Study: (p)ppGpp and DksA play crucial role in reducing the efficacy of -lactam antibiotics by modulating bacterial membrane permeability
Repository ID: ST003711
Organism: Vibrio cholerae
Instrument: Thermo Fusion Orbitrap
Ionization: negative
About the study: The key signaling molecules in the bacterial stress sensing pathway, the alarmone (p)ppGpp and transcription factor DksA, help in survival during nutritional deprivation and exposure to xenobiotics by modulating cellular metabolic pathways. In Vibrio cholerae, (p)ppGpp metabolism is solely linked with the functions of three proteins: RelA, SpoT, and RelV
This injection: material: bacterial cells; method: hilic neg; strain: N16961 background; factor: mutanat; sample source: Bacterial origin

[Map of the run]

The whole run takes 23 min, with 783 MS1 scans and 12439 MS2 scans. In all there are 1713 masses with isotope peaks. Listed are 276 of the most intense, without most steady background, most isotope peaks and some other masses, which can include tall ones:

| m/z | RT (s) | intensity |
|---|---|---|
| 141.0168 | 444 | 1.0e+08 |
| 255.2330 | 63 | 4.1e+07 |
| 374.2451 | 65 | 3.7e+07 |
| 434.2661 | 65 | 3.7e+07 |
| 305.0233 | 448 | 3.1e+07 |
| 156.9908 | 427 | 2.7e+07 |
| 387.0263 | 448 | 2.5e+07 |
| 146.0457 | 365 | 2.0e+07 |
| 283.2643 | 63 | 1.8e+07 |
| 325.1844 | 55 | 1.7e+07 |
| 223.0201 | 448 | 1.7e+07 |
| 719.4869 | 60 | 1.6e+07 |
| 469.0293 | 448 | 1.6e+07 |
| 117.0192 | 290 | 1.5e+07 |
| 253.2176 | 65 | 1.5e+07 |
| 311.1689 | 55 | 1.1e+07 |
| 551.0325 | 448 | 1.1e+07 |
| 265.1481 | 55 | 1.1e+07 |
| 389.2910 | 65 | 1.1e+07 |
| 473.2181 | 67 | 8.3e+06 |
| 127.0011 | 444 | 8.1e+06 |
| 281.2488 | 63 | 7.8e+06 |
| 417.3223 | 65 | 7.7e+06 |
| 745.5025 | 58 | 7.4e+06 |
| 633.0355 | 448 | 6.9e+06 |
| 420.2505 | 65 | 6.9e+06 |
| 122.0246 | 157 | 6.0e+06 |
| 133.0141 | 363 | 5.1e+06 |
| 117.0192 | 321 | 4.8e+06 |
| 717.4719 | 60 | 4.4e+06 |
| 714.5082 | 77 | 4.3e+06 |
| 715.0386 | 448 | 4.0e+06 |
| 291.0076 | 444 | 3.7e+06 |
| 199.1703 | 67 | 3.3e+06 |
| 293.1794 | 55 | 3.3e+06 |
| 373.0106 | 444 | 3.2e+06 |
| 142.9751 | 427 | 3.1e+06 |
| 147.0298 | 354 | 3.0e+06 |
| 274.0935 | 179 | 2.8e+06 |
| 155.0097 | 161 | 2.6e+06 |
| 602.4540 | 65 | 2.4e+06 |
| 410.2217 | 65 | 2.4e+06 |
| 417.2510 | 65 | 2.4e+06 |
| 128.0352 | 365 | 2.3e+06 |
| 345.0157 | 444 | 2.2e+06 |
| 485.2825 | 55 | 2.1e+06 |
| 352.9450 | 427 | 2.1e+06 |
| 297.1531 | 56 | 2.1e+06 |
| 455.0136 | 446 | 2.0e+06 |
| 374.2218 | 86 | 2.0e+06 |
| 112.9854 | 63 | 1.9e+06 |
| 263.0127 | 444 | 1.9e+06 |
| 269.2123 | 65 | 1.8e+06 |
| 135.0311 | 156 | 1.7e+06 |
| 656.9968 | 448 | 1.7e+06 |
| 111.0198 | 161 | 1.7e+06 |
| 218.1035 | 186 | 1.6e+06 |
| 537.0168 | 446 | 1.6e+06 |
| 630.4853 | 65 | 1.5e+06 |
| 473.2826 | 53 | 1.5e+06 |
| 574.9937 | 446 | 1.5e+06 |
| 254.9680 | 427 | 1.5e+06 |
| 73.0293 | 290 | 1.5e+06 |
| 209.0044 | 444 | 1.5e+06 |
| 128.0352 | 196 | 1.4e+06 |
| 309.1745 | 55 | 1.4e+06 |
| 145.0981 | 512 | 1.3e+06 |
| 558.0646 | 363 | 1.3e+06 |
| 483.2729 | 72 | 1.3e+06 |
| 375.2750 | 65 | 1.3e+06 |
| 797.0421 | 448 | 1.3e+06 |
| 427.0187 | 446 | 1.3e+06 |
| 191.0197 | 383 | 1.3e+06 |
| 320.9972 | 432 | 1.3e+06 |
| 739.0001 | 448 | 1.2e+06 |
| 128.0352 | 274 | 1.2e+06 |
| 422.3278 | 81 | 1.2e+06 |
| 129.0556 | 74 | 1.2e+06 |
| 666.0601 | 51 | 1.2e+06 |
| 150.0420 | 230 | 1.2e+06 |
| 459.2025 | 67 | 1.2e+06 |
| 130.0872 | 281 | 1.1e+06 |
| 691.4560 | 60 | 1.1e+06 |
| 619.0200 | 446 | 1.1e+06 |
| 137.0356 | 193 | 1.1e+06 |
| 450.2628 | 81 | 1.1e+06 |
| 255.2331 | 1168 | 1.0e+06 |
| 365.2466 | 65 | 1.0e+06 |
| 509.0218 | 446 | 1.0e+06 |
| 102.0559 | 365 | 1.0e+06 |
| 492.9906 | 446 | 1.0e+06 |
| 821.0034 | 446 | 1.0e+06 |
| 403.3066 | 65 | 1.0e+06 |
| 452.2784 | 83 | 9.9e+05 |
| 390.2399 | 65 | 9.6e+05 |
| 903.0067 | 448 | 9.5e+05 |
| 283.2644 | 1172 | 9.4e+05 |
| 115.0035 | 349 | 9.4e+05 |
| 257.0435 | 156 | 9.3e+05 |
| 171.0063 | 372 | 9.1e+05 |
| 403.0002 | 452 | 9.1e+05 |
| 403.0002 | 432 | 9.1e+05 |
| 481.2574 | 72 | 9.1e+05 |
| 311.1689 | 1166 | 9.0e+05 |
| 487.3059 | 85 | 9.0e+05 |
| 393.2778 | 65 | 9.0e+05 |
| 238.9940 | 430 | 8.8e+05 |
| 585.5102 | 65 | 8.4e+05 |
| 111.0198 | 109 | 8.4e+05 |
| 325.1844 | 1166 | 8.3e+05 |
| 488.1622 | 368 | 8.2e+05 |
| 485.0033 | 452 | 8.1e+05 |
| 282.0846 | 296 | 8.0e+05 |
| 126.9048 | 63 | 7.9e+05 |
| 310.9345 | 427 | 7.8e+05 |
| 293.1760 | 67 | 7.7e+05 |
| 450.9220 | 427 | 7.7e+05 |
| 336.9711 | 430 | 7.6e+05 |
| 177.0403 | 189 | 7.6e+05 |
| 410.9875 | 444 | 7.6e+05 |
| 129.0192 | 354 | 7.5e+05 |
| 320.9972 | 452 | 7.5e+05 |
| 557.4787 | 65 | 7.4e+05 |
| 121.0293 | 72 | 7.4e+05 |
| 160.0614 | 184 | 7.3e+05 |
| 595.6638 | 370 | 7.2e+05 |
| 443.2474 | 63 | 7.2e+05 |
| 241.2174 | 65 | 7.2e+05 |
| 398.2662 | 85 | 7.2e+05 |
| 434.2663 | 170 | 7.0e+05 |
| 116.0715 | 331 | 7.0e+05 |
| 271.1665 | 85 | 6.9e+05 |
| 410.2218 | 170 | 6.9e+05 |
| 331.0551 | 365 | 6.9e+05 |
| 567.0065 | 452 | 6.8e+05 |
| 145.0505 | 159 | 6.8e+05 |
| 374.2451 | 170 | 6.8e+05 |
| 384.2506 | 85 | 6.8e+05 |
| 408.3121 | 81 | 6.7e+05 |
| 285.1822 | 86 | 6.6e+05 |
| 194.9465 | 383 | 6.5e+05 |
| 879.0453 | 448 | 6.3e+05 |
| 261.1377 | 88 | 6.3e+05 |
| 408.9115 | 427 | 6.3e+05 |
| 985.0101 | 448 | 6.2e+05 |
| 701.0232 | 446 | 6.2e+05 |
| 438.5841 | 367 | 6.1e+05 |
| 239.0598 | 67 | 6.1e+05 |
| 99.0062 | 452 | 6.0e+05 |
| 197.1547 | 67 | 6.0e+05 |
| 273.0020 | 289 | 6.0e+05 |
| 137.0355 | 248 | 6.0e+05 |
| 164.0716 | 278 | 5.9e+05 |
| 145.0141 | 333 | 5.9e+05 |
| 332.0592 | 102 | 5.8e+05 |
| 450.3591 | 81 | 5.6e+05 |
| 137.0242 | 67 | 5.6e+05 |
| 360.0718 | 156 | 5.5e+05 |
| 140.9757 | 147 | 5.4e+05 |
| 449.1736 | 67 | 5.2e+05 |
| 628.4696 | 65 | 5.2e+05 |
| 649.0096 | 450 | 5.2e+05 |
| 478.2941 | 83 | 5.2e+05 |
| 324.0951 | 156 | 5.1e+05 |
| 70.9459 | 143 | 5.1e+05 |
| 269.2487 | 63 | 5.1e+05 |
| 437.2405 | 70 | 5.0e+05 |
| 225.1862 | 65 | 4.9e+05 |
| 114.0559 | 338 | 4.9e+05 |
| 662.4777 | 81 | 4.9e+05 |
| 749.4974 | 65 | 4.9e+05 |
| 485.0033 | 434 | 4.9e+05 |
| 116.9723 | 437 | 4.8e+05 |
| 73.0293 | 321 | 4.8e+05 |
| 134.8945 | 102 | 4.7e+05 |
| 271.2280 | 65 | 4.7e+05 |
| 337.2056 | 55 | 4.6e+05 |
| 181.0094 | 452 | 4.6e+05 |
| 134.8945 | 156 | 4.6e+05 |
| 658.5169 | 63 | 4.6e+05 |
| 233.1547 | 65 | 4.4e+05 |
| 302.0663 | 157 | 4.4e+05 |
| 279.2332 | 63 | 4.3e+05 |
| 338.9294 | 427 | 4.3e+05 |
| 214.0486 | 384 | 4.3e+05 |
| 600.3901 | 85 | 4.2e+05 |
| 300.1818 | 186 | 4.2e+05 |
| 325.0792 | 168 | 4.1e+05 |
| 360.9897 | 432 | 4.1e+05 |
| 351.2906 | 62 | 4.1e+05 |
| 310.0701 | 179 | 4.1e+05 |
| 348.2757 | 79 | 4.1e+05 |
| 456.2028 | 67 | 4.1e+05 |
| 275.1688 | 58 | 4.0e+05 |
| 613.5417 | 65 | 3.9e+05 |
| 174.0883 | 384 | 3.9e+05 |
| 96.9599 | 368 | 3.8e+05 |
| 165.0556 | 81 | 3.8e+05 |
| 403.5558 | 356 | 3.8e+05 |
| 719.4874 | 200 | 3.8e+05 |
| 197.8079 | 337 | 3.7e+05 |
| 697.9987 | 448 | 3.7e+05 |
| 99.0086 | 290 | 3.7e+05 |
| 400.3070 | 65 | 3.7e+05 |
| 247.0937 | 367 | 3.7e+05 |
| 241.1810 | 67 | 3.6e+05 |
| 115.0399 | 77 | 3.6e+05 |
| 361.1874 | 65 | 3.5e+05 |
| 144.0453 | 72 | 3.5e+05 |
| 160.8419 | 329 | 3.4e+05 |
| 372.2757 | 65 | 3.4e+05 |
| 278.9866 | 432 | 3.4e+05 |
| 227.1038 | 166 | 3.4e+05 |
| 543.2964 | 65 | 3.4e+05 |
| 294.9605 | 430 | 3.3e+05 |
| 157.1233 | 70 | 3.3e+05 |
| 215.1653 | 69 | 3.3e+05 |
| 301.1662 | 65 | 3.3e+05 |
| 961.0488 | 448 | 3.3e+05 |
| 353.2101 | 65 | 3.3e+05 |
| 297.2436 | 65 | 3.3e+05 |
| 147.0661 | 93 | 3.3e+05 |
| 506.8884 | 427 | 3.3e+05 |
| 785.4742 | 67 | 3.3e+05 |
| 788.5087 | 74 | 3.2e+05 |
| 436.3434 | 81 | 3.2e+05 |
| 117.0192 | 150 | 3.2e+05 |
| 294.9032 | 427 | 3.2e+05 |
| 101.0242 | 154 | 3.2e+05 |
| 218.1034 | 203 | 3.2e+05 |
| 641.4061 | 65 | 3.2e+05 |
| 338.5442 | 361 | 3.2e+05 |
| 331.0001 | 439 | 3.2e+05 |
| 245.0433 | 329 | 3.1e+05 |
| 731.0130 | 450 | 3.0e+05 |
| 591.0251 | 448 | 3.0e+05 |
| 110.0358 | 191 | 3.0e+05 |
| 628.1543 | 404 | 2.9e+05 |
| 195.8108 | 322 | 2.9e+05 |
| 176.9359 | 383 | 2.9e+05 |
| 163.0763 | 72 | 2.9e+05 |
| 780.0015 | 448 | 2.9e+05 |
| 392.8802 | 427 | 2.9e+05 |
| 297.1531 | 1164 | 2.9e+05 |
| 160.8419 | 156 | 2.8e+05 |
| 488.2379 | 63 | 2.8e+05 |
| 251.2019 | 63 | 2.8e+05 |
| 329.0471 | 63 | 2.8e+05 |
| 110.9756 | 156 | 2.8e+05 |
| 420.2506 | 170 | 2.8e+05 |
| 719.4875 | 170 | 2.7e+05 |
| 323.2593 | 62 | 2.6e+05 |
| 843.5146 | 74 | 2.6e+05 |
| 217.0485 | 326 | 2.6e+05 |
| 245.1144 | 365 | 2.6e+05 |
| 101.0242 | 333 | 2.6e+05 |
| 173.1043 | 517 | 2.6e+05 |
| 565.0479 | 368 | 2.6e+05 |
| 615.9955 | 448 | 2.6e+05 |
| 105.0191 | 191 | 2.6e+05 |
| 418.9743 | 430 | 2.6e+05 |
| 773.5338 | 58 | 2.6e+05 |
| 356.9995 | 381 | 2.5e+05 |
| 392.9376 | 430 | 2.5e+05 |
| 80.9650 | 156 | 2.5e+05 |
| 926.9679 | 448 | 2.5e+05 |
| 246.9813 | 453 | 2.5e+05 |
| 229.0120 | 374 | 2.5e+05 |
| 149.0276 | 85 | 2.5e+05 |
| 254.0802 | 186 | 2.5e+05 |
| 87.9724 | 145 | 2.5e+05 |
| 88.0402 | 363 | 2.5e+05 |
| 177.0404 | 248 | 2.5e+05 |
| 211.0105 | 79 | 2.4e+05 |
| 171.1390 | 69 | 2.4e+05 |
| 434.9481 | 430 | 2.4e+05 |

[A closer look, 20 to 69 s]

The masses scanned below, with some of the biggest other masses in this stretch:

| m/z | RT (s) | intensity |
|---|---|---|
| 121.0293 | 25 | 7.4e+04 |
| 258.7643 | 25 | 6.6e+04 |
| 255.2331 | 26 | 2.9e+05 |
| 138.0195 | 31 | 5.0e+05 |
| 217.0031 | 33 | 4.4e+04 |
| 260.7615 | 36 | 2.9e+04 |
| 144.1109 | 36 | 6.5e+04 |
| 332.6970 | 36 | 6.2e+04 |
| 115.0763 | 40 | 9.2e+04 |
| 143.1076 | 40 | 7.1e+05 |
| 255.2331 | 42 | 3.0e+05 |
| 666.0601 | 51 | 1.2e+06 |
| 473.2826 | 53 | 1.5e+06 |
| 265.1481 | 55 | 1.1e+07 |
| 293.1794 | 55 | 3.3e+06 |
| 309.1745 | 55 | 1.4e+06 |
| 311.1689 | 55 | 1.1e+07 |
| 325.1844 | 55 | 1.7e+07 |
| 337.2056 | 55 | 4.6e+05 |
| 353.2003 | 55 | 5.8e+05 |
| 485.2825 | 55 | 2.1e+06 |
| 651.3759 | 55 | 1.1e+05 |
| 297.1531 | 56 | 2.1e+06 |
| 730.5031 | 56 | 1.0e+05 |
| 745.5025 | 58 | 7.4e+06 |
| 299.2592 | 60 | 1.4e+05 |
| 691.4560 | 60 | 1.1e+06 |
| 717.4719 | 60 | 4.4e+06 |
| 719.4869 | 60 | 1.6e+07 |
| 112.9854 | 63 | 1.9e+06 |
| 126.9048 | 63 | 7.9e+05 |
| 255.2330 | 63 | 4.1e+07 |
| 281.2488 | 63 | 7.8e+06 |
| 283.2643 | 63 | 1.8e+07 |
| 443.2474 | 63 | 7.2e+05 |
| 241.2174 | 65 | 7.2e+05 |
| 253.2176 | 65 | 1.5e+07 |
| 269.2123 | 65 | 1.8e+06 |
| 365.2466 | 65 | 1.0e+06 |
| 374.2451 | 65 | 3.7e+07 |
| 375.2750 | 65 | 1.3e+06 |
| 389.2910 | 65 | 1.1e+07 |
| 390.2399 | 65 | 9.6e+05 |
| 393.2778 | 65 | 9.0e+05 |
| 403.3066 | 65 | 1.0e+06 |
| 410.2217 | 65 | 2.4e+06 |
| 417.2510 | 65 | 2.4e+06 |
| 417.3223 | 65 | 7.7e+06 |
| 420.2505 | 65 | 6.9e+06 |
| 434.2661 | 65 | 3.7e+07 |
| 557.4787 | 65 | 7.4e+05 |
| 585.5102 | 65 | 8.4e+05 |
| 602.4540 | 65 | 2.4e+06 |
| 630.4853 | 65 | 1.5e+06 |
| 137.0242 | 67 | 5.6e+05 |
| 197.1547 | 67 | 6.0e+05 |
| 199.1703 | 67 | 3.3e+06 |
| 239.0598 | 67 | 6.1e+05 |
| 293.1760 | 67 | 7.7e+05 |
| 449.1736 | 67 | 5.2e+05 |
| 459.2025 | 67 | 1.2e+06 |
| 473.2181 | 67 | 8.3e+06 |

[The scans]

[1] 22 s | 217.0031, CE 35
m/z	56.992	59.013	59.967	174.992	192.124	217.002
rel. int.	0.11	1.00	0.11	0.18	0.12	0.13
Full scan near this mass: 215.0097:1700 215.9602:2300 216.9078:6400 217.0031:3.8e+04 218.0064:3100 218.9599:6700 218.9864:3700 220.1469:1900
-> Neutral losses: C2H2O to 174.992. Ranked ion formulas (unconfirmed): C4H11O6P2- 0.10. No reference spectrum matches.

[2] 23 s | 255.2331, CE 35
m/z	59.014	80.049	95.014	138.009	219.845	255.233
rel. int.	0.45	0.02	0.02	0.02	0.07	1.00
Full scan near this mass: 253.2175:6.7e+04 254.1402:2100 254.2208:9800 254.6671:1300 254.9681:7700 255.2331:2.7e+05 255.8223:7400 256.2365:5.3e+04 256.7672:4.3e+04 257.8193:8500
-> Ion C16H31O2-, likely [M-H]- of C16H32O2; structure open.
Fragment ions: 255.233 = C16H31O2- precursor | 59.014 = C2H3O2-
Possible structures for C16H32O2 [M-H]- (probability): tetradecan-2-yl acetate, CCCCCCCCCCCCC(C)OC(C)=O (7%) | Tetradecyl acetate, CCCCCCCCCCCCCCOC(C)=O (6%) | tetradecan-6-yl acetate, CCCCCCCCC(CCCCC)OC(C)=O (5%) | tetradecan-7-yl acetate, CCCCCCCC(CCCCCC)OC(C)=O (5%) | something else (77%)

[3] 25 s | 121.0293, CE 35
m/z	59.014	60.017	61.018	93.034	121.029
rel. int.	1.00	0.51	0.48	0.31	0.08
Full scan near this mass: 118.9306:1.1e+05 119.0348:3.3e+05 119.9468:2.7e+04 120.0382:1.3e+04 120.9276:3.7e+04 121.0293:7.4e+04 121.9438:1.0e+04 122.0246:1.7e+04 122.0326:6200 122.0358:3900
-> Ion C7H5O2-, likely [M-H]- of C7H6O2; structure open.

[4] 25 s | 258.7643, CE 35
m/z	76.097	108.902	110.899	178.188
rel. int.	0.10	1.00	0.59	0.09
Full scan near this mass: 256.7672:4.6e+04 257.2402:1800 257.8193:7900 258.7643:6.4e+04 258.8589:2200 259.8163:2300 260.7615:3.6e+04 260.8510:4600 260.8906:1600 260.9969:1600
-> Likely inorganic or metal-containing ion.

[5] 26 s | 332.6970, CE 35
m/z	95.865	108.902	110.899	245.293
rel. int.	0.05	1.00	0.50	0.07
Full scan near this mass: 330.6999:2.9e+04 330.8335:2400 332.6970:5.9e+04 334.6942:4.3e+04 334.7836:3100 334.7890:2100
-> Likely inorganic or metal-containing ion.

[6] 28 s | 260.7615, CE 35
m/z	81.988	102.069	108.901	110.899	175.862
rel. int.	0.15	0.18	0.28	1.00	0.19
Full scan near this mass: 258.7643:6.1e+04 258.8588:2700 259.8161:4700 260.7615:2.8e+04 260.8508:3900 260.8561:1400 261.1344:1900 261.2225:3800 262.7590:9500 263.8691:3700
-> Likely inorganic or metal-containing ion.

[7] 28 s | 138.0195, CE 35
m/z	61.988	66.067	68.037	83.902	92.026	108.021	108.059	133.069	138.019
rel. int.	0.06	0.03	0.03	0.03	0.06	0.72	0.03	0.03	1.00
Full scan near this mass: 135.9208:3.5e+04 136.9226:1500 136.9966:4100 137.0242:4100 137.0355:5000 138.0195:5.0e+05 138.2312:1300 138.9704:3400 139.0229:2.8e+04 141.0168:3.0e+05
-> Ion formula C6H4NO3-; adduct and structure open.

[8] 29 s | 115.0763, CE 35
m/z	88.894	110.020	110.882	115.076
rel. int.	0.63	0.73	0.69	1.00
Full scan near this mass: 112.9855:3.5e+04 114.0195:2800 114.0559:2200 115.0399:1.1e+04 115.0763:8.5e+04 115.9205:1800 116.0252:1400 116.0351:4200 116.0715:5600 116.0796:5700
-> Ion formula probably C6H11O2-. A better scan would help confirm this. Some main peaks are unassigned, so the spectrum may be mixed.

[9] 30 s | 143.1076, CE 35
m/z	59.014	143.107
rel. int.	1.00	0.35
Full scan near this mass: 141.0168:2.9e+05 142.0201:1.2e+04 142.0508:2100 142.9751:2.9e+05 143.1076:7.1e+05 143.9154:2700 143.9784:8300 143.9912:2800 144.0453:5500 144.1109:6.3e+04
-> Ion C8H15O2-, likely [M-H]- of C8H16O2; structure open.
Fragment ions: 143.107 = C8H15O2- precursor | 59.014 = C2H3O2- loss of C6H12
Possible structures for C8H16O2 [M-H]- (probability): Hexyl acetate, CCCCCCOC(C)=O (25%) | something else (75%)

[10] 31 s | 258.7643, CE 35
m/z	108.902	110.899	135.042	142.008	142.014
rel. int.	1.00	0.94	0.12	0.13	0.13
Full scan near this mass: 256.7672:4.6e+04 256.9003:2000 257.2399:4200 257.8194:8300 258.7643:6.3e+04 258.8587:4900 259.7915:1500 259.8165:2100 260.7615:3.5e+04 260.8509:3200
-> Likely inorganic or metal-containing ion.

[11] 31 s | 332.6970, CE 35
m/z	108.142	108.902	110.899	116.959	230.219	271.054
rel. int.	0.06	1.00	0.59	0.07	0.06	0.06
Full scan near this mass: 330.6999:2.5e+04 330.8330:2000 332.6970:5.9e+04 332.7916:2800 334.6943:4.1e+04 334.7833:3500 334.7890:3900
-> Likely inorganic or metal-containing ion.

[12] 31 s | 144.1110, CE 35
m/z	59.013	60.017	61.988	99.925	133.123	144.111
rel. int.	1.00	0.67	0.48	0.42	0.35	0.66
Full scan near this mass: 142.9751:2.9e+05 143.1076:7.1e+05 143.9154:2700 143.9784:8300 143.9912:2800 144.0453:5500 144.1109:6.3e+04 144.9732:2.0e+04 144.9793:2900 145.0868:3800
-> Ion formula C8H15O2-; adduct and structure open. What was isolated is the M+1 isotope of that ion.

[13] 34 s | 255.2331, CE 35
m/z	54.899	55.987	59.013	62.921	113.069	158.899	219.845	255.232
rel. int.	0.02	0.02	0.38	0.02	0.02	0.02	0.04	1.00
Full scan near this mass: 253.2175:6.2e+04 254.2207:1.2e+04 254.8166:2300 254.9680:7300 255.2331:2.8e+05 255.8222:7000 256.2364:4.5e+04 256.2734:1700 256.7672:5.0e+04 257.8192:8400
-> Ion formula C16H31O2-; adduct and structure open.
Fragment ions: 255.232 = C16H31O2- precursor | 59.013 = C2H3O2-
Possible structures for C16H32O2 [M-H]- (probability): tetradecan-2-yl acetate, CCCCCCCCCCCCC(C)OC(C)=O (7%) | Tetradecyl acetate, CCCCCCCCCCCCCCOC(C)=O (4%) | tetradecan-6-yl acetate, CCCCCCCCC(CCCCC)OC(C)=O (4%) | something else (85%)

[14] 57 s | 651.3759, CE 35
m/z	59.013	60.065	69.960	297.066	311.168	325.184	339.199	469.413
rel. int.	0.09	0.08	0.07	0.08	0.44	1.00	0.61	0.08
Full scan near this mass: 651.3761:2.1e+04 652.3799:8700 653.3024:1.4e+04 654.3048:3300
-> Ion formula C36H59O6S2-; adduct and structure open. Class: Benzene and substituted derivatives. Another ion of the same compound would help confirm this.
Fragment ions: 339.199 = C19H31O3S- | 325.184 = C18H29O3S- | 311.168 = C17H27O3S- | 59.013 = C2H3O2-

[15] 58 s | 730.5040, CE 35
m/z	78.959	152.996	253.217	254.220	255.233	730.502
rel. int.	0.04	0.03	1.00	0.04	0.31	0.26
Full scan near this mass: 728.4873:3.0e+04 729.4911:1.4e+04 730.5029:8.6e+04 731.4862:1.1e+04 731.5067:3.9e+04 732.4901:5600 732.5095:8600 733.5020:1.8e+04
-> A weak lead: PE 34:2;O, C39H74NO9P, [M-H]-.
Fragment ions: 730.502 = C39H73NO9P- precursor | 255.233 = C16H31O2- | 253.217 = C16H29O2-

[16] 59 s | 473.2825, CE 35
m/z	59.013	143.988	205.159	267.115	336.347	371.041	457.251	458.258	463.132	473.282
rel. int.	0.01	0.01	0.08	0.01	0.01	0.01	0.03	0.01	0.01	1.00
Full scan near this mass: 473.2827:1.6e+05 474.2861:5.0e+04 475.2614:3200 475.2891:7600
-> Ion C28H42O4P-, likely [M-H]- of C28H43O4P; structure open.
Fragment ions: 473.282 = C28H42O4P- precursor | 458.258 = C27H39O4P-• | 267.115 = C14H20O3P- | 205.159 = C14H21O-
Possible structures for C28H43O4P [M-H]- (probability): bis(2,4-ditert-butylphenyl) hydrogen phosphate, CC(C)(C)c1ccc(OP(=O)(O)Oc2ccc(C(C)(C)C)cc2C(C)(C)C)c(C(C)(C)C)c1 (44%) | bis(3,5-ditert-butyl-4-hydroxyphenyl)phosphinic acid, CC(C)(C)c1cc(P(=O)(O)c2cc(C(C)(C)C)c(O)c(C(C)(C)C)c2)cc(C(C)(C)C)c1O (11%) | bis(3,5-ditert-butylphenyl) hydrogen phosphate, CC(C)(C)c1cc(OP(=O)(O)Oc2cc(C(C)(C)C)cc(C(C)(C)C)c2)cc(C(C)(C)C)c1 (4%) | something else (41%)

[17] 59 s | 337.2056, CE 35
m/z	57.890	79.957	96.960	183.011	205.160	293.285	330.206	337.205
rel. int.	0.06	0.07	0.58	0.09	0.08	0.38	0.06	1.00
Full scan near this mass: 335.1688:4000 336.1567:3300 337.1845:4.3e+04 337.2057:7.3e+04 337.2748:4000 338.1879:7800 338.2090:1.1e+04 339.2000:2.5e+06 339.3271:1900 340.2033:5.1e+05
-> Ion formula C16H33O5S-; adduct and structure open. Another ion of the same compound would help confirm this.
Fragment ions: 337.205 = C16H33O5S- precursor | 205.160 = C14H21O- | 96.960 = HO4S-

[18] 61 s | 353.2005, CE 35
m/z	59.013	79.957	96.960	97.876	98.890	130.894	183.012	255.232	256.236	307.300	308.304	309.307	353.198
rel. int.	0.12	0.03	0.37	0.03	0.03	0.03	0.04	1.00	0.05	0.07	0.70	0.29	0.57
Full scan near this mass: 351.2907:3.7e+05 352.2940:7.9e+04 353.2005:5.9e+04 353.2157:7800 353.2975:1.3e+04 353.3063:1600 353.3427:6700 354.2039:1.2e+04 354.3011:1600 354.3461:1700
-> Ion formula C16H33O6S-; adduct and structure open. Another ion of the same compound would help confirm this.
Fragment ions: 353.198 = C16H33O6S- precursor | 255.232 = C16H31O2- loss of H2O4S | 96.960 = HO4S- | 59.013 = C2H3O2-

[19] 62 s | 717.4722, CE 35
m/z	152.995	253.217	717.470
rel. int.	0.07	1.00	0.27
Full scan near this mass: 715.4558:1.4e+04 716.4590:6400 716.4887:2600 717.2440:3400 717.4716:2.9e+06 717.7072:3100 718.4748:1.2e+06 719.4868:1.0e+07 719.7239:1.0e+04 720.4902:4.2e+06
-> The fragments point to phosphatidylglycerol (or its isomer BMP): PG 16:1_16:1, C38H71O10P, [M-H]-.
Fragment ions: 717.470 = C38H70O10P- precursor | 253.217 = C16H29O2- | 152.995 = C3H6O5P-

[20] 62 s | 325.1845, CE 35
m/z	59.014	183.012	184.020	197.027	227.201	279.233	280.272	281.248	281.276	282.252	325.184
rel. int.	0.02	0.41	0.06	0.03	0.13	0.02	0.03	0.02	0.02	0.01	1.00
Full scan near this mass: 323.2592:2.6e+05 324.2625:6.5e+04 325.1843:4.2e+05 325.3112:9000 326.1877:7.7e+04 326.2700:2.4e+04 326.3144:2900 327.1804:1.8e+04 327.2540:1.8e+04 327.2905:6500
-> Ion C18H29O3S-, likely [M-H]- of C18H30O3S; structure open.
Fragment ions: 325.184 = C18H29O3S- precursor | 227.201 = C14H27O2- loss of C4H2OS | 197.027 = C9H9O3S- | 184.020 = C8H8O3S-• | 183.012 = C8H7O3S- | 59.014 = C2H3O2-
Possible structures for C18H30O3S [M-H]- (probability): 4-dodecan-3-ylbenzenesulfonic acid, CCCCCCCCCC(CC)c1ccc(S(=O)(=O)O)cc1 (11%) | 4-dodecan-2-ylbenzenesulfonic acid, CCCCCCCCCCC(C)c1ccc(S(=O)(=O)O)cc1 (5%) | 4-dodecan-6-ylbenzenesulfonic acid, CCCCCCC(CCCCC)c1ccc(S(=O)(=O)O)cc1 (4%) | Dodecylbenzenesulfonic acid, CCCCCCCCCCCCc1ccc(S(=O)(=O)O)cc1 (4%) | something else (76%)

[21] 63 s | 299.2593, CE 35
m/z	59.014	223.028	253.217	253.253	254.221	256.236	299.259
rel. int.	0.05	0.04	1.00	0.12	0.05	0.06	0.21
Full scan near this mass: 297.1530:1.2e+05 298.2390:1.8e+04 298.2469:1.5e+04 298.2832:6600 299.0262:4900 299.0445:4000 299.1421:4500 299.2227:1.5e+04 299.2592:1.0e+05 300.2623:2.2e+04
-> Ion formula C18H35O3-; adduct and structure open.
Fragment ions: 299.259 = C18H35O3- precursor | 253.253 = C17H33O- loss of CH2O2 | 253.217 = C16H29O2- loss of C2H6O | 59.014 = C2H3O2-

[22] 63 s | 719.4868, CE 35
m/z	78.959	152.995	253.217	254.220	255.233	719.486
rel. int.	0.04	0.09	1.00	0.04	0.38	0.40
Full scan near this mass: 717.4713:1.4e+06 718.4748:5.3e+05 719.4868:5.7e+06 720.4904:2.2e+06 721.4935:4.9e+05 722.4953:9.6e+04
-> Lipid: PG 16:0_16:1 (C38H73O10P, [M-H]-).
Fragment ions: 719.486 = C38H72O10P- precursor | 255.233 = C16H31O2- | 253.217 = C16H29O2- | 152.995 = C3H6O5P-

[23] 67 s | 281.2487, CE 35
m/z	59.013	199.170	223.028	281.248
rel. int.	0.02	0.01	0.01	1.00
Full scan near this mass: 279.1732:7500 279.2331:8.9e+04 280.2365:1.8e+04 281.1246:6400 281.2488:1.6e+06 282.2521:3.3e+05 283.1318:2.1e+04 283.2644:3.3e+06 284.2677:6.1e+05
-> Ion formula C18H33O2-; adduct and structure open. Possibly formed in the source.
Fragment ions: 281.248 = C18H33O2- precursor | 199.170 = C12H23O2- loss of C6H10 | 59.013 = C2H3O2-

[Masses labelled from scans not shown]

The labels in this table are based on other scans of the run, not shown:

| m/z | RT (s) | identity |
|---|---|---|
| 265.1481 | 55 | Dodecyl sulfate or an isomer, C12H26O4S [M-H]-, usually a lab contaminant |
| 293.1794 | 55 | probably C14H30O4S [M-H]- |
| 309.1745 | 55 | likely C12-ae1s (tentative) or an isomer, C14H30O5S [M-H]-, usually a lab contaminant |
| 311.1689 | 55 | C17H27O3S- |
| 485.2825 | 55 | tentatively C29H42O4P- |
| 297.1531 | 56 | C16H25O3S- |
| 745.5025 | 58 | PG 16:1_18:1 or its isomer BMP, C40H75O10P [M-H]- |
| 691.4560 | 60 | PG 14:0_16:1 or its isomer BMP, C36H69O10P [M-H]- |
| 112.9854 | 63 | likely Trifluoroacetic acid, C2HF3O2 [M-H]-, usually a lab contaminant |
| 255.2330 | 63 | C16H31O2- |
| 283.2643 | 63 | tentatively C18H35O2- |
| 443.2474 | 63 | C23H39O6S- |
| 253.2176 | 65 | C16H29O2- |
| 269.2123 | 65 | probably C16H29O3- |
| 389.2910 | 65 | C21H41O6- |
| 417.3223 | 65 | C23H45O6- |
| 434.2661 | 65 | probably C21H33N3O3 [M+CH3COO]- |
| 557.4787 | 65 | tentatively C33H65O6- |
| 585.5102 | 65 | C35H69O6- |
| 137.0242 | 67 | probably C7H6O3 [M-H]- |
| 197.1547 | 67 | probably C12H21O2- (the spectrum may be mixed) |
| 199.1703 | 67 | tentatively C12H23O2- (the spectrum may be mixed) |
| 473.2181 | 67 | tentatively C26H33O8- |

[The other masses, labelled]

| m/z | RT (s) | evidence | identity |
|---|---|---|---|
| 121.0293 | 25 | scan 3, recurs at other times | probably C7H6O2 [M-H]- (perhaps background, or a peak's tail) |
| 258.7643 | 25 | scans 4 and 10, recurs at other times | probably an inorganic or metal-containing ion (perhaps background, or a peak's tail) |
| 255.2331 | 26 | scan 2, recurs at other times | probably C16H32O2 [M-H]- (perhaps background, or a peak's tail) |
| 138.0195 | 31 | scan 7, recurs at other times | probably C6H4NO3- (perhaps background, or a peak's tail) |
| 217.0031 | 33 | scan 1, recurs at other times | not assigned (perhaps background, or a peak's tail) |
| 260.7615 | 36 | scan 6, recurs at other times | probably an inorganic or metal-containing ion (perhaps background, or a peak's tail) |
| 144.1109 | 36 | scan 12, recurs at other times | perhaps an isotope peak of C8H15O2- (perhaps background, or a peak's tail) |
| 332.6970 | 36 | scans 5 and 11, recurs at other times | probably an inorganic or metal-containing ion (perhaps background, or a peak's tail) |
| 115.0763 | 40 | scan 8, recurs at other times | tentatively C6H11O2- (the spectrum may be mixed) (perhaps background, or a peak's tail) |
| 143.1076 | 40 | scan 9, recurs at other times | probably C8H16O2 [M-H]- (perhaps background, or a peak's tail) |
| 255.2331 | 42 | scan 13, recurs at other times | C16H31O2- (perhaps background, or a peak's tail) |
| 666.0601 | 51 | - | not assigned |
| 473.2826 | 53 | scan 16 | probably C28H43O4P [M-H]- |
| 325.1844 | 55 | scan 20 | probably C18H30O3S [M-H]- |
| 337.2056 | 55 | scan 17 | probably C16H33O5S- |
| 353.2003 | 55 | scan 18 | probably C16H33O6S- |
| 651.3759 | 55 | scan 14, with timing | probably [2M-H]- of the molecule that gives 325.1844 (C18H30O3S) |
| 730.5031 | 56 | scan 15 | tentatively PE 34:2;O, C39H74NO9P [M-H]- |
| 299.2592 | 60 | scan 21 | C18H35O3- |
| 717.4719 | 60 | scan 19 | PG 16:1_16:1 or its isomer BMP, C38H71O10P [M-H]- |
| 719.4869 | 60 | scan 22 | PG 16:0_16:1 or its isomer BMP, C38H73O10P [M-H]- |
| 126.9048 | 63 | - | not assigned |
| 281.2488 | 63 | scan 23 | C18H33O2- |
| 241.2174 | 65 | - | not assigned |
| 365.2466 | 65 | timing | probably [M+Cl]- of the molecule that gives 389.2910 (C19H38O4) |
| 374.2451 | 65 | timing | probably [M-H]- of the molecule that gives 434.2661 (C21H33N3O3) |
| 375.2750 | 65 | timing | probably [M+HCOO]- of the molecule that gives 389.2910 (C19H38O4) |
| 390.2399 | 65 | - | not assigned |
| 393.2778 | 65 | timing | probably [M+Cl]- of the molecule that gives 417.3223 (C21H42O4) |
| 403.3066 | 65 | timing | probably [M+HCOO]- of the molecule that gives 417.3223 (C21H42O4) |
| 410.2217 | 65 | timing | probably [M+Cl]- of the molecule that gives 434.2661 (C21H33N3O3) |
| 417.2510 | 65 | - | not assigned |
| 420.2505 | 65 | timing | probably [M+HCOO]- of the molecule that gives 434.2661 (C21H33N3O3) |
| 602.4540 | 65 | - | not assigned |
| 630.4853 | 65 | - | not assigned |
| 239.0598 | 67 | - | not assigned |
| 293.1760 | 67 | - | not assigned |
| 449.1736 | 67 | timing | probably [M+Cl]- of the molecule that gives 473.2181 (tentatively C24H30O6) |
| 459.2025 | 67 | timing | probably [M+HCOO]- of the molecule that gives 473.2181 (tentatively C24H30O6) |

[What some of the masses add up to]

- At 55 s, 2 masses probably come from one molecule, C18H30O3S: 325.1844 [M-H]- and 651.3759 [2M-H]-.
- At 65 s, 4 masses probably come from one molecule, C21H33N3O3: 434.2661 [M+CH3COO]-, 374.2451 [M-H]-, 420.2505 [M+HCOO]- and 410.2217 [M+Cl]-.
- At 65 s, 3 masses probably come from one molecule, C19H38O4: 389.2910 [M+CH3COO]-, 375.2750 [M+HCOO]- and 365.2466 [M+Cl]-.
- At 65 s, 3 masses probably come from one molecule, C21H42O4: 417.3223 [M+CH3COO]-, 403.3066 [M+HCOO]- and 393.2778 [M+Cl]-.
- At 67 s, 3 masses probably come from one molecule, C24H30O6: 473.2181 [M+CH3COO]-, 459.2025 [M+HCOO]- and 449.1736 [M+Cl]-.